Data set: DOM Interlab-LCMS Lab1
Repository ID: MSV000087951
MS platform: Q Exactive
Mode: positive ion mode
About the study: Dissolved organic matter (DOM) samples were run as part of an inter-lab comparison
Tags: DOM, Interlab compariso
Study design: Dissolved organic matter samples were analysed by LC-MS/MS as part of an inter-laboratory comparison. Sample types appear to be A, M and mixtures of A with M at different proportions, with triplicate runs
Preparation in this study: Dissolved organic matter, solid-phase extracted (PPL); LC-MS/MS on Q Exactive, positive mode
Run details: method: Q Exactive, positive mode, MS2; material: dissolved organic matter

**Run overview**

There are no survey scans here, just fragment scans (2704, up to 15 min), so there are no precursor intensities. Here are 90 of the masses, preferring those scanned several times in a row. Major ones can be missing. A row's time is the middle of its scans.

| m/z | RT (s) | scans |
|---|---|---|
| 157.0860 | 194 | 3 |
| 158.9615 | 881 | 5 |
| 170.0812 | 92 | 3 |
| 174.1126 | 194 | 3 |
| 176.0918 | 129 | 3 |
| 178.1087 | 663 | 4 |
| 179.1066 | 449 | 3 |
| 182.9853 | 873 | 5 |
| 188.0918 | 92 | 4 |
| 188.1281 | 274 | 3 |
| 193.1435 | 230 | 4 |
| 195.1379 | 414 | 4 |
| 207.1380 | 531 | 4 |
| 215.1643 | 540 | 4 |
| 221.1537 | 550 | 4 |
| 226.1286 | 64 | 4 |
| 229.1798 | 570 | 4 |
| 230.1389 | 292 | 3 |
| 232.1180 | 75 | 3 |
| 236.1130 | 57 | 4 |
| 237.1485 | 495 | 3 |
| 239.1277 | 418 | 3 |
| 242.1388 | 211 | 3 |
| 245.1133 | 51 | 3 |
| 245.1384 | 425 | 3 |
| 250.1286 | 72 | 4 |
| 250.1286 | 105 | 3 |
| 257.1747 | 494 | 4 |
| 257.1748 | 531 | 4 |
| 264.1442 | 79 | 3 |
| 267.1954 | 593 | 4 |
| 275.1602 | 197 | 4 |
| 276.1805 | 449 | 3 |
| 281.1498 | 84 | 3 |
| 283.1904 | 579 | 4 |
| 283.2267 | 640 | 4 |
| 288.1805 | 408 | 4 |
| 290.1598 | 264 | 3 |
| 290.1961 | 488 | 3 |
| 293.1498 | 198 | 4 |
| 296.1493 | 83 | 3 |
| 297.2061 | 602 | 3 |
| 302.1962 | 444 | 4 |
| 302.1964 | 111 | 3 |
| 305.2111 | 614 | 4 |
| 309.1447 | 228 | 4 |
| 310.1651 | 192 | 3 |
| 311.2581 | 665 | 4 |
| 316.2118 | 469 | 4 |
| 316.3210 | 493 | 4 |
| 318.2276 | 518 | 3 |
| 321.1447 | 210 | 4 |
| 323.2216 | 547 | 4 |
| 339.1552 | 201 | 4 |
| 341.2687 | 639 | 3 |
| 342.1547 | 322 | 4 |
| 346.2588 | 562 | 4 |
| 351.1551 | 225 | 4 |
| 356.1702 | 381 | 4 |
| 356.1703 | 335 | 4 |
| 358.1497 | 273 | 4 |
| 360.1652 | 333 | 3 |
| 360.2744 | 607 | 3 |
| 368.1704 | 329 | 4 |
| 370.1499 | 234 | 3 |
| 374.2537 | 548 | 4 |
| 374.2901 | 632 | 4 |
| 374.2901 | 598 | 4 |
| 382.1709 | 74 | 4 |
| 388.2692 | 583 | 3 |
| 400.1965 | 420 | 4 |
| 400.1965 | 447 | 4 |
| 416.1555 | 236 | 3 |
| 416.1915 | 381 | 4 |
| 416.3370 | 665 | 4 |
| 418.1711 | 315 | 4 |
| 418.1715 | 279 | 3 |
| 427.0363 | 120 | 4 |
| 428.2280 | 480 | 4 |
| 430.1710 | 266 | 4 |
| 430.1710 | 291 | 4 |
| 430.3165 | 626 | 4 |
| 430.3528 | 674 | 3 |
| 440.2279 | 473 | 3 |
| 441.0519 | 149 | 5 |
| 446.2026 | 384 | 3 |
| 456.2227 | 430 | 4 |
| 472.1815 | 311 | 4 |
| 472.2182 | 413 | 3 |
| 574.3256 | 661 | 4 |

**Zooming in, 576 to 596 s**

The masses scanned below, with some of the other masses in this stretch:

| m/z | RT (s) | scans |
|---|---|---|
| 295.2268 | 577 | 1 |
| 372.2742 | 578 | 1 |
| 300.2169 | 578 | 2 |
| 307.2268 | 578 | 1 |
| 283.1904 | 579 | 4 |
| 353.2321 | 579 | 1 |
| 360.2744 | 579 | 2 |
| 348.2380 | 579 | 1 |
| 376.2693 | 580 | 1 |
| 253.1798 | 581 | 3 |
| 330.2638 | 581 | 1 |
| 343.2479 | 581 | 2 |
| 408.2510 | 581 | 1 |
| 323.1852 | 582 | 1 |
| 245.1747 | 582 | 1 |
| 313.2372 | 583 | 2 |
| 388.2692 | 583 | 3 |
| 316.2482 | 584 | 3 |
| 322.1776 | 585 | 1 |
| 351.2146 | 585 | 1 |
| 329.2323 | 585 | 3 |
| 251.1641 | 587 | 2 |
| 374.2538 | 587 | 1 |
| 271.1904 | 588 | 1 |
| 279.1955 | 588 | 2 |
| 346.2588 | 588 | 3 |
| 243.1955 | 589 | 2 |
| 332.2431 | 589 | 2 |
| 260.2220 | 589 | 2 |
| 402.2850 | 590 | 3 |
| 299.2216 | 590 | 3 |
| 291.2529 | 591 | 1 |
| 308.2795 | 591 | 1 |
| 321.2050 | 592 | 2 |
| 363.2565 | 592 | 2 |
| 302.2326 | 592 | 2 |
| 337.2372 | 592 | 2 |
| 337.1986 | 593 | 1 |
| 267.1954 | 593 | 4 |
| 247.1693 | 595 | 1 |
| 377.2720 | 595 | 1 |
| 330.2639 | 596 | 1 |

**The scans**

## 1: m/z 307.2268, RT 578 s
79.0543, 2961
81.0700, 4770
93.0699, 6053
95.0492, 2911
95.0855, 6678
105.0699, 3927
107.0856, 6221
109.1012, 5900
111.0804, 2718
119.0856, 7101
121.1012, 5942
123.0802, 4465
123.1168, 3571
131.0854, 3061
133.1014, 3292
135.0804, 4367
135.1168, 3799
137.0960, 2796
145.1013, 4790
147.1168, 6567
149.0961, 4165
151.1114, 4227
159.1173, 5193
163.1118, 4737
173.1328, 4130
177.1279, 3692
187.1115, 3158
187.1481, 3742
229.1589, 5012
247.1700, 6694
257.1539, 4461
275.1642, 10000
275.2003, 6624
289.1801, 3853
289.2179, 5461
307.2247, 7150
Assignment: Precursor loses CH4O to 275.2003. Composition C19H31O3+; not identified further. Confidence 1.00.

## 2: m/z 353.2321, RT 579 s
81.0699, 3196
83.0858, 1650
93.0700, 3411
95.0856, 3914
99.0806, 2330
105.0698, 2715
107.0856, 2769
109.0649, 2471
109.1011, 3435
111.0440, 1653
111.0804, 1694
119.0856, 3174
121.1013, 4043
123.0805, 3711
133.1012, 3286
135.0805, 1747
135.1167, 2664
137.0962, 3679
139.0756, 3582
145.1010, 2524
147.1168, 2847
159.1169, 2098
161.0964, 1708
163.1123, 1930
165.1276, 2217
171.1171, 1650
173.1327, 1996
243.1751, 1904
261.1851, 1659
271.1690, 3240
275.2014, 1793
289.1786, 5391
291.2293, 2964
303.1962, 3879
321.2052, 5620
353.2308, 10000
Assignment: Precursor loses CH4O to 321.2052. Likely formula C20H32O5 ([M+H]+, ion C20H33O5+). Confidence 0.79.

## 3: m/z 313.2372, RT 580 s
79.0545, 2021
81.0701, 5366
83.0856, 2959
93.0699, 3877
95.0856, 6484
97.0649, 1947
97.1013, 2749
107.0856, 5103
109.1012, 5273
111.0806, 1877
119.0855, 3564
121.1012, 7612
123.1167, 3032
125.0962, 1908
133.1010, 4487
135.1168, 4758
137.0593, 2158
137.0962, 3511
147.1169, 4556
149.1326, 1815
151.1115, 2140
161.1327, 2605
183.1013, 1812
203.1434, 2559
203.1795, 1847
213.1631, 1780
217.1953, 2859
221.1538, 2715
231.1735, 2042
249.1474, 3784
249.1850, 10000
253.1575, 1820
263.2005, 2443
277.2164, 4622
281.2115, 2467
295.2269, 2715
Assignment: Precursor loses H2O to 295.2269, CH4O to 281.2115, 2 H2O to 277.2164. Tentatively dimethyl (E)-hexadec-7-enedioate, COC(=O)CCCCCC=CCCCCCCCC(=O)OC or a related isomer (C18H32O4, [M+H]+). Confidence 0.50.
Chance of each structure for C18H32O4 [M+H]+: 0.35 dimethyl (E)-hexadec-7-enedioate, COC(=O)CCCCCC=CCCCCCCCC(=O)OC; 0.65 something else

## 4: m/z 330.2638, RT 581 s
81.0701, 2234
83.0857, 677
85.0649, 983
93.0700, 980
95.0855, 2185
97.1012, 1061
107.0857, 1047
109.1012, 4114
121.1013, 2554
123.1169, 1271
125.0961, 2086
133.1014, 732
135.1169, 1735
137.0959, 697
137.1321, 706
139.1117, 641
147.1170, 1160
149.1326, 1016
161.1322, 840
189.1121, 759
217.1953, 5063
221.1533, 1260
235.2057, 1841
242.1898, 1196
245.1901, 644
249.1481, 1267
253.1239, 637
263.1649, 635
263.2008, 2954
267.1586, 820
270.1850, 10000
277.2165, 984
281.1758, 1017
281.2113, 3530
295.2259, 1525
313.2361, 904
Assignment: Comes out with scan 3, and together they fit one molecule, C18H32O4, as [M+H]+ there and [M+NH4]+ here. That would make the ion C18H36NO4+.

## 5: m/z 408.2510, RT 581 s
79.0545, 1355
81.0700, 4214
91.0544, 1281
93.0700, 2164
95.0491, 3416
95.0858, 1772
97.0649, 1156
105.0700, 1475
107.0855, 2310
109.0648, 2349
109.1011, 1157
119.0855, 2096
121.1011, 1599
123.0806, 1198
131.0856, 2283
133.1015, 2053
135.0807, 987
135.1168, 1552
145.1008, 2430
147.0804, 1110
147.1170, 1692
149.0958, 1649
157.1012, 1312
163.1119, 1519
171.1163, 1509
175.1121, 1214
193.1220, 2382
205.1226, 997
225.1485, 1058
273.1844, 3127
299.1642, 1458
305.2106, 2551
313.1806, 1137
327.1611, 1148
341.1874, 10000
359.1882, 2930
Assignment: Ion formula probably C20H39ClNO5+. Confidence 0.67.

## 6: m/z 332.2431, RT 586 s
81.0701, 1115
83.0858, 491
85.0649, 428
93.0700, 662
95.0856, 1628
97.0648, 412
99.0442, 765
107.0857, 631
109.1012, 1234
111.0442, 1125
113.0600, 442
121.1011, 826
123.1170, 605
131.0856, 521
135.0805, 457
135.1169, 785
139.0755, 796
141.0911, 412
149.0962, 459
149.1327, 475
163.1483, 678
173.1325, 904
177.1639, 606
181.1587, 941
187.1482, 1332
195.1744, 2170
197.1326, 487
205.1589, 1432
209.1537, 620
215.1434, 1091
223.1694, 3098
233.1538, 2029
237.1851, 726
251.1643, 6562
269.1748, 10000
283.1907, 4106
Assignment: Composition C17H34NO5+; not identified further. Confidence 1.00.

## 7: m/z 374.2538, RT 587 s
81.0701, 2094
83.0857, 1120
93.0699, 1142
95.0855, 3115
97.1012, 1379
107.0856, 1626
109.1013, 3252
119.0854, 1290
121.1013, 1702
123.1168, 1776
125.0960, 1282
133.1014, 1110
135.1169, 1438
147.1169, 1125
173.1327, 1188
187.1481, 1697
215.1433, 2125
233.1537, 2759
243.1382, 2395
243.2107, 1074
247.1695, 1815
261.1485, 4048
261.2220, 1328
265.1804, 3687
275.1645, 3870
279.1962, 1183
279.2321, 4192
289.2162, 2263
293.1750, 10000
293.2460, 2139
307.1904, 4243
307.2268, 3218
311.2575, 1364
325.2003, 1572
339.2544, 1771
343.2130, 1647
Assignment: Likely formula C19H32O6 ([M+NH4]+, ion C19H36NO6+). Confidence 0.99.

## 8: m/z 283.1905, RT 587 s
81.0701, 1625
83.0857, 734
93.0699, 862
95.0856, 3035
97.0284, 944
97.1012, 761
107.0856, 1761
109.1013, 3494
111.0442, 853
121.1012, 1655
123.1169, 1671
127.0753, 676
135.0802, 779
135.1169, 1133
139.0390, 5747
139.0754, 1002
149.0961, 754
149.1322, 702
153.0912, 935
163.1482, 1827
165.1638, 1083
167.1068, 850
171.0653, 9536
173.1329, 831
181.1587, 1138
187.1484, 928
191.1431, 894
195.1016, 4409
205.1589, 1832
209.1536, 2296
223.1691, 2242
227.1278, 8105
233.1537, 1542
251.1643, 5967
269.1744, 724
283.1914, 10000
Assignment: Ion formula probably C16H27O4+. Confidence 0.87.

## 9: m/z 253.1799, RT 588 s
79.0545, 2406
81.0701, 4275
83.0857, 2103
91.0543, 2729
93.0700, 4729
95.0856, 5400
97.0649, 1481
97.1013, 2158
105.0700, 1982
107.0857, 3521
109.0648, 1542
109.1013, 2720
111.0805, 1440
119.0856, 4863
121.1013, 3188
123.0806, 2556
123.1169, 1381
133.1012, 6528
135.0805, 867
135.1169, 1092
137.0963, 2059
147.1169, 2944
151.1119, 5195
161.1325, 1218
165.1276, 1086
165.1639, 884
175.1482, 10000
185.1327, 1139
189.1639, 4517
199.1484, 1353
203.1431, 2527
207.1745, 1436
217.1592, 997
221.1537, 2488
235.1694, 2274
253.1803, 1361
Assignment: Composition C15H25O3+; not identified further. Confidence 1.00.

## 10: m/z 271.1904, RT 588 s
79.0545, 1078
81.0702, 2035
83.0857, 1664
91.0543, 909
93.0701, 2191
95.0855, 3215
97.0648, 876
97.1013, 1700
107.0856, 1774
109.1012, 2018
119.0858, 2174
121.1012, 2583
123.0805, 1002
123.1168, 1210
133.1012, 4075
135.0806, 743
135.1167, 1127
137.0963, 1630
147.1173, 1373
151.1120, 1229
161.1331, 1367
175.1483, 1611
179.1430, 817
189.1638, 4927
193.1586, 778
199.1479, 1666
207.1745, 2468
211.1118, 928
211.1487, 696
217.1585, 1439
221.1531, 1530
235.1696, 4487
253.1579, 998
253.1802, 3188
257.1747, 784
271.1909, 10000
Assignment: Composition C15H27O4+; not identified further. Confidence 1.00. Likely class: Fatty Acyls.

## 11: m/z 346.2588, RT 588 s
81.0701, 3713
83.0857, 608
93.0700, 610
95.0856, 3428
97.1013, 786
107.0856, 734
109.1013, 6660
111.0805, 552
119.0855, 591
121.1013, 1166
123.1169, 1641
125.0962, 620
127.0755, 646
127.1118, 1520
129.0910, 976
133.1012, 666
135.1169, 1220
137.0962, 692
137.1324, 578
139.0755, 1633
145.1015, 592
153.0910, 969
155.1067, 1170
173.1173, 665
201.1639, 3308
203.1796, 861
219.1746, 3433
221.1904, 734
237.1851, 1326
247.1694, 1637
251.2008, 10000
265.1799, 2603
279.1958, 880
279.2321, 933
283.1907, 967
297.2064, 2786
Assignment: Composition C18H36NO5+; not identified further. Confidence 1.00.

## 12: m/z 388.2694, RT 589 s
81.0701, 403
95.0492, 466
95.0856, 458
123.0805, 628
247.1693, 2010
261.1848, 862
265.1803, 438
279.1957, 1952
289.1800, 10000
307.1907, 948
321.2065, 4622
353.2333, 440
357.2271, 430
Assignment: Likely formula C20H34O6 ([M+NH4]+, ion C20H38NO6+). Confidence 0.99.

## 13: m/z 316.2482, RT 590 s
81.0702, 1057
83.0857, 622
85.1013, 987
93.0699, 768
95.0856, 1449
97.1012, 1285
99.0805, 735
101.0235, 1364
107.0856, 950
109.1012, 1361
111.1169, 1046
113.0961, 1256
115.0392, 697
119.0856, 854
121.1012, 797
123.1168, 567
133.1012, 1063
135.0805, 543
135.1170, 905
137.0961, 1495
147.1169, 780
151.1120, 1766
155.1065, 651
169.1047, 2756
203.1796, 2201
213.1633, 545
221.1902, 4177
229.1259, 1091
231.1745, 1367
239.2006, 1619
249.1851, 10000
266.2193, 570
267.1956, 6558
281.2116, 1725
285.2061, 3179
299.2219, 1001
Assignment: Composition C17H34NO4+; not identified further. Confidence 1.00.

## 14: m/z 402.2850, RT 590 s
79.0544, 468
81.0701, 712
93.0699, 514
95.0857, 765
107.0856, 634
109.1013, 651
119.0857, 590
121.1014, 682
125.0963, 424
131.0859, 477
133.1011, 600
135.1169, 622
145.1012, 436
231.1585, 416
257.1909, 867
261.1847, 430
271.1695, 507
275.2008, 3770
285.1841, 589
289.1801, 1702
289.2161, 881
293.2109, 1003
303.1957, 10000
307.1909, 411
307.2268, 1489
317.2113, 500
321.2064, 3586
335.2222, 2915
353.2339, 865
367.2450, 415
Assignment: Likely formula C21H36O6 ([M+NH4]+, ion C21H40NO6+). Confidence 0.98.

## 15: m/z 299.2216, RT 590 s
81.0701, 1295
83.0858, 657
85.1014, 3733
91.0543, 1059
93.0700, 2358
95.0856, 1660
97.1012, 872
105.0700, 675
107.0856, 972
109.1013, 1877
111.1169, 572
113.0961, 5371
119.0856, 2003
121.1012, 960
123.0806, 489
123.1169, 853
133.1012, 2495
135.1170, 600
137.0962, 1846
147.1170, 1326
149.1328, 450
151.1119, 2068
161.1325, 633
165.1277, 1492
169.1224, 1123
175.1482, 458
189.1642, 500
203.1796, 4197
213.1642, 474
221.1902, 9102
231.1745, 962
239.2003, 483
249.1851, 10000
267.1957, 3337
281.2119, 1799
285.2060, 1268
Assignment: Likely formula C17H30O4 ([M+H]+, ion C17H31O4+). Confidence 0.96.

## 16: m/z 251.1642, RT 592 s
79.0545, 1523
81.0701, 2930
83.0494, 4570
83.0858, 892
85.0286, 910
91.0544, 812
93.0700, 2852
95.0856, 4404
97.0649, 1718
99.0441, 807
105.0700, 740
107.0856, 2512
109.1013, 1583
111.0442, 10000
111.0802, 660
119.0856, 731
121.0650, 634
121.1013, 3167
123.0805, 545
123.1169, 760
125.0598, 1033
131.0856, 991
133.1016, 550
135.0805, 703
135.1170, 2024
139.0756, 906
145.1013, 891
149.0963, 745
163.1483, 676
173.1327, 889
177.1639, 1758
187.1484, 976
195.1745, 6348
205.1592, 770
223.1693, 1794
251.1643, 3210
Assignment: Composition C15H23O3+; not identified further. Confidence 1.00.

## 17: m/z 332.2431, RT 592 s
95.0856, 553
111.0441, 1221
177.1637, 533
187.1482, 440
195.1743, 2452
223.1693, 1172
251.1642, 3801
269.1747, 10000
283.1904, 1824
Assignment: Composition C17H34NO5+; not identified further. Confidence 1.00.

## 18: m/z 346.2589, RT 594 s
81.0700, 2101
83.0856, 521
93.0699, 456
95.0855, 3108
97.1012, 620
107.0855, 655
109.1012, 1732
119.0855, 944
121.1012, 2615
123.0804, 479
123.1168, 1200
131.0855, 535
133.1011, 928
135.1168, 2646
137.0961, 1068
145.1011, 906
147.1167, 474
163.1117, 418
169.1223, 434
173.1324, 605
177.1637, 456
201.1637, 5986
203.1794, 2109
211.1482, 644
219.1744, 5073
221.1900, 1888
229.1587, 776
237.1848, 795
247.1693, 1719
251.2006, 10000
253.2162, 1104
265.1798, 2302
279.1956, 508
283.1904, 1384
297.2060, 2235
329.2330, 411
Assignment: Composition C18H36NO5+; not identified further. Confidence 1.00.

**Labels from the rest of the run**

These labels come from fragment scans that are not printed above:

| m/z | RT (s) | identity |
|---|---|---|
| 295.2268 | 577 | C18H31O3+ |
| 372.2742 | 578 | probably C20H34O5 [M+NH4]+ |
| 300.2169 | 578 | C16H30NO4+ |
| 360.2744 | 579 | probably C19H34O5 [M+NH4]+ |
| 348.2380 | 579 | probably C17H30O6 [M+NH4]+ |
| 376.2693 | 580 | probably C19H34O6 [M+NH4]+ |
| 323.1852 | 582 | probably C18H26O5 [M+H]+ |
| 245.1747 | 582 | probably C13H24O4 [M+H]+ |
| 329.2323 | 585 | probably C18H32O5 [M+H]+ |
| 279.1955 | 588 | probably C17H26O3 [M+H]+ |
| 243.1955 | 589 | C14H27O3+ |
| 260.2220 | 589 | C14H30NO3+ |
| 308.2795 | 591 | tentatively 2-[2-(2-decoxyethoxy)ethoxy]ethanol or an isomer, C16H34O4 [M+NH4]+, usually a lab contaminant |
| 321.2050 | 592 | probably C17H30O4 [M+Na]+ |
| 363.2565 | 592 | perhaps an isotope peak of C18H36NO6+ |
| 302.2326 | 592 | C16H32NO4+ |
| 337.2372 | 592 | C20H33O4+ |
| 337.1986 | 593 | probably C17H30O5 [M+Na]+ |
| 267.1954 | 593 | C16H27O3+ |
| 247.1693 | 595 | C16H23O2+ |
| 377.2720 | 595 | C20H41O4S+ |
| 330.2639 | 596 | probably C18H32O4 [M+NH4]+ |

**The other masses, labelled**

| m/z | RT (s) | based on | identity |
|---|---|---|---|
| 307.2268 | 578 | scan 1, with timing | probably [M+H-2H2O]+ of the molecule that gives 360.2744 (C19H34O5) |
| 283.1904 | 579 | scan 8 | tentatively C16H27O4+ |
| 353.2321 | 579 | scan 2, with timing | probably [M+H-H2O]+ of the molecule that gives 388.2692 (C20H34O6) |
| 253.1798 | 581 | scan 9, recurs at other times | C15H25O3+ (perhaps background, or a peak's tail) |
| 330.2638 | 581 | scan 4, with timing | probably [M+NH4]+ of the molecule that gives 313.2372 (tentatively dimethyl (E)-hexadec-7-enedioate or an isomer) |
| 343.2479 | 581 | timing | probably [M+H]+ of the molecule that gives 360.2744 (C19H34O5) |
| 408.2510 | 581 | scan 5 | tentatively C20H39ClNO5+ |
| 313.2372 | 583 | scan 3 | tentatively dimethyl (E)-hexadec-7-enedioate or an isomer, C18H32O4 [M+H]+ |
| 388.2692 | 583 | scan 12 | probably C20H34O6 [M+NH4]+ |
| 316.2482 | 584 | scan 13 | C17H34NO4+ |
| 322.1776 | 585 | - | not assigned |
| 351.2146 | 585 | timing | probably [M+Na]+ of the molecule that gives 329.2323 (C18H32O5) |
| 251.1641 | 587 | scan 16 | C15H23O3+ |
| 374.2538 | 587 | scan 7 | probably C19H32O6 [M+NH4]+ |
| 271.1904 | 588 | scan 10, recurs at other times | C15H27O4+ (perhaps background, or a peak's tail) |
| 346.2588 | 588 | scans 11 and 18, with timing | probably [M+NH4]+ of the molecule that gives 329.2323 (C18H32O5) |
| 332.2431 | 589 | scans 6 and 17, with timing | probably [M+NH4]+ of the molecule that gives 337.1986 (C17H30O5) |
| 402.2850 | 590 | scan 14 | probably C21H36O6 [M+NH4]+ |
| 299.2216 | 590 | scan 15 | probably C17H30O4 [M+H]+ |
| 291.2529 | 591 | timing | probably [M+H]+ of the molecule that gives 308.2795 (tentatively 2-[2-(2-decoxyethoxy)ethoxy]ethanol or an isomer), usually a lab contaminant |

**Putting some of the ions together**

- At 579 s, 3 masses probably come from one molecule, C19H34O5: 360.2744 [M+NH4]+, 343.2479 [M+H]+ and 307.2268 [M+H-2H2O]+.
- At 583 s, 2 masses probably come from one molecule, tentatively dimethyl (E)-hexadec-7-enedioate or an isomer (C18H32O4): 313.2372 [M+H]+ and 330.2638 [M+NH4]+.
- At 583 s, 2 masses probably come from one molecule, C20H34O6: 388.2692 [M+NH4]+ and 353.2321 [M+H-H2O]+.
- At 585 s, 3 masses probably come from one molecule, C18H32O5: 329.2323 [M+H]+, 351.2146 [M+Na]+ and 346.2588 [M+NH4]+.
- At 591 s, 2 masses probably come from one molecule, tentatively 2-[2-(2-decoxyethoxy)ethoxy]ethanol or an isomer (C16H34O4), usually a lab contaminant: 308.2795 [M+NH4]+ and 291.2529 [M+H]+.
- At 593 s, 2 masses probably come from one molecule, C17H30O5: 337.1986 [M+Na]+ and 332.2431 [M+NH4]+.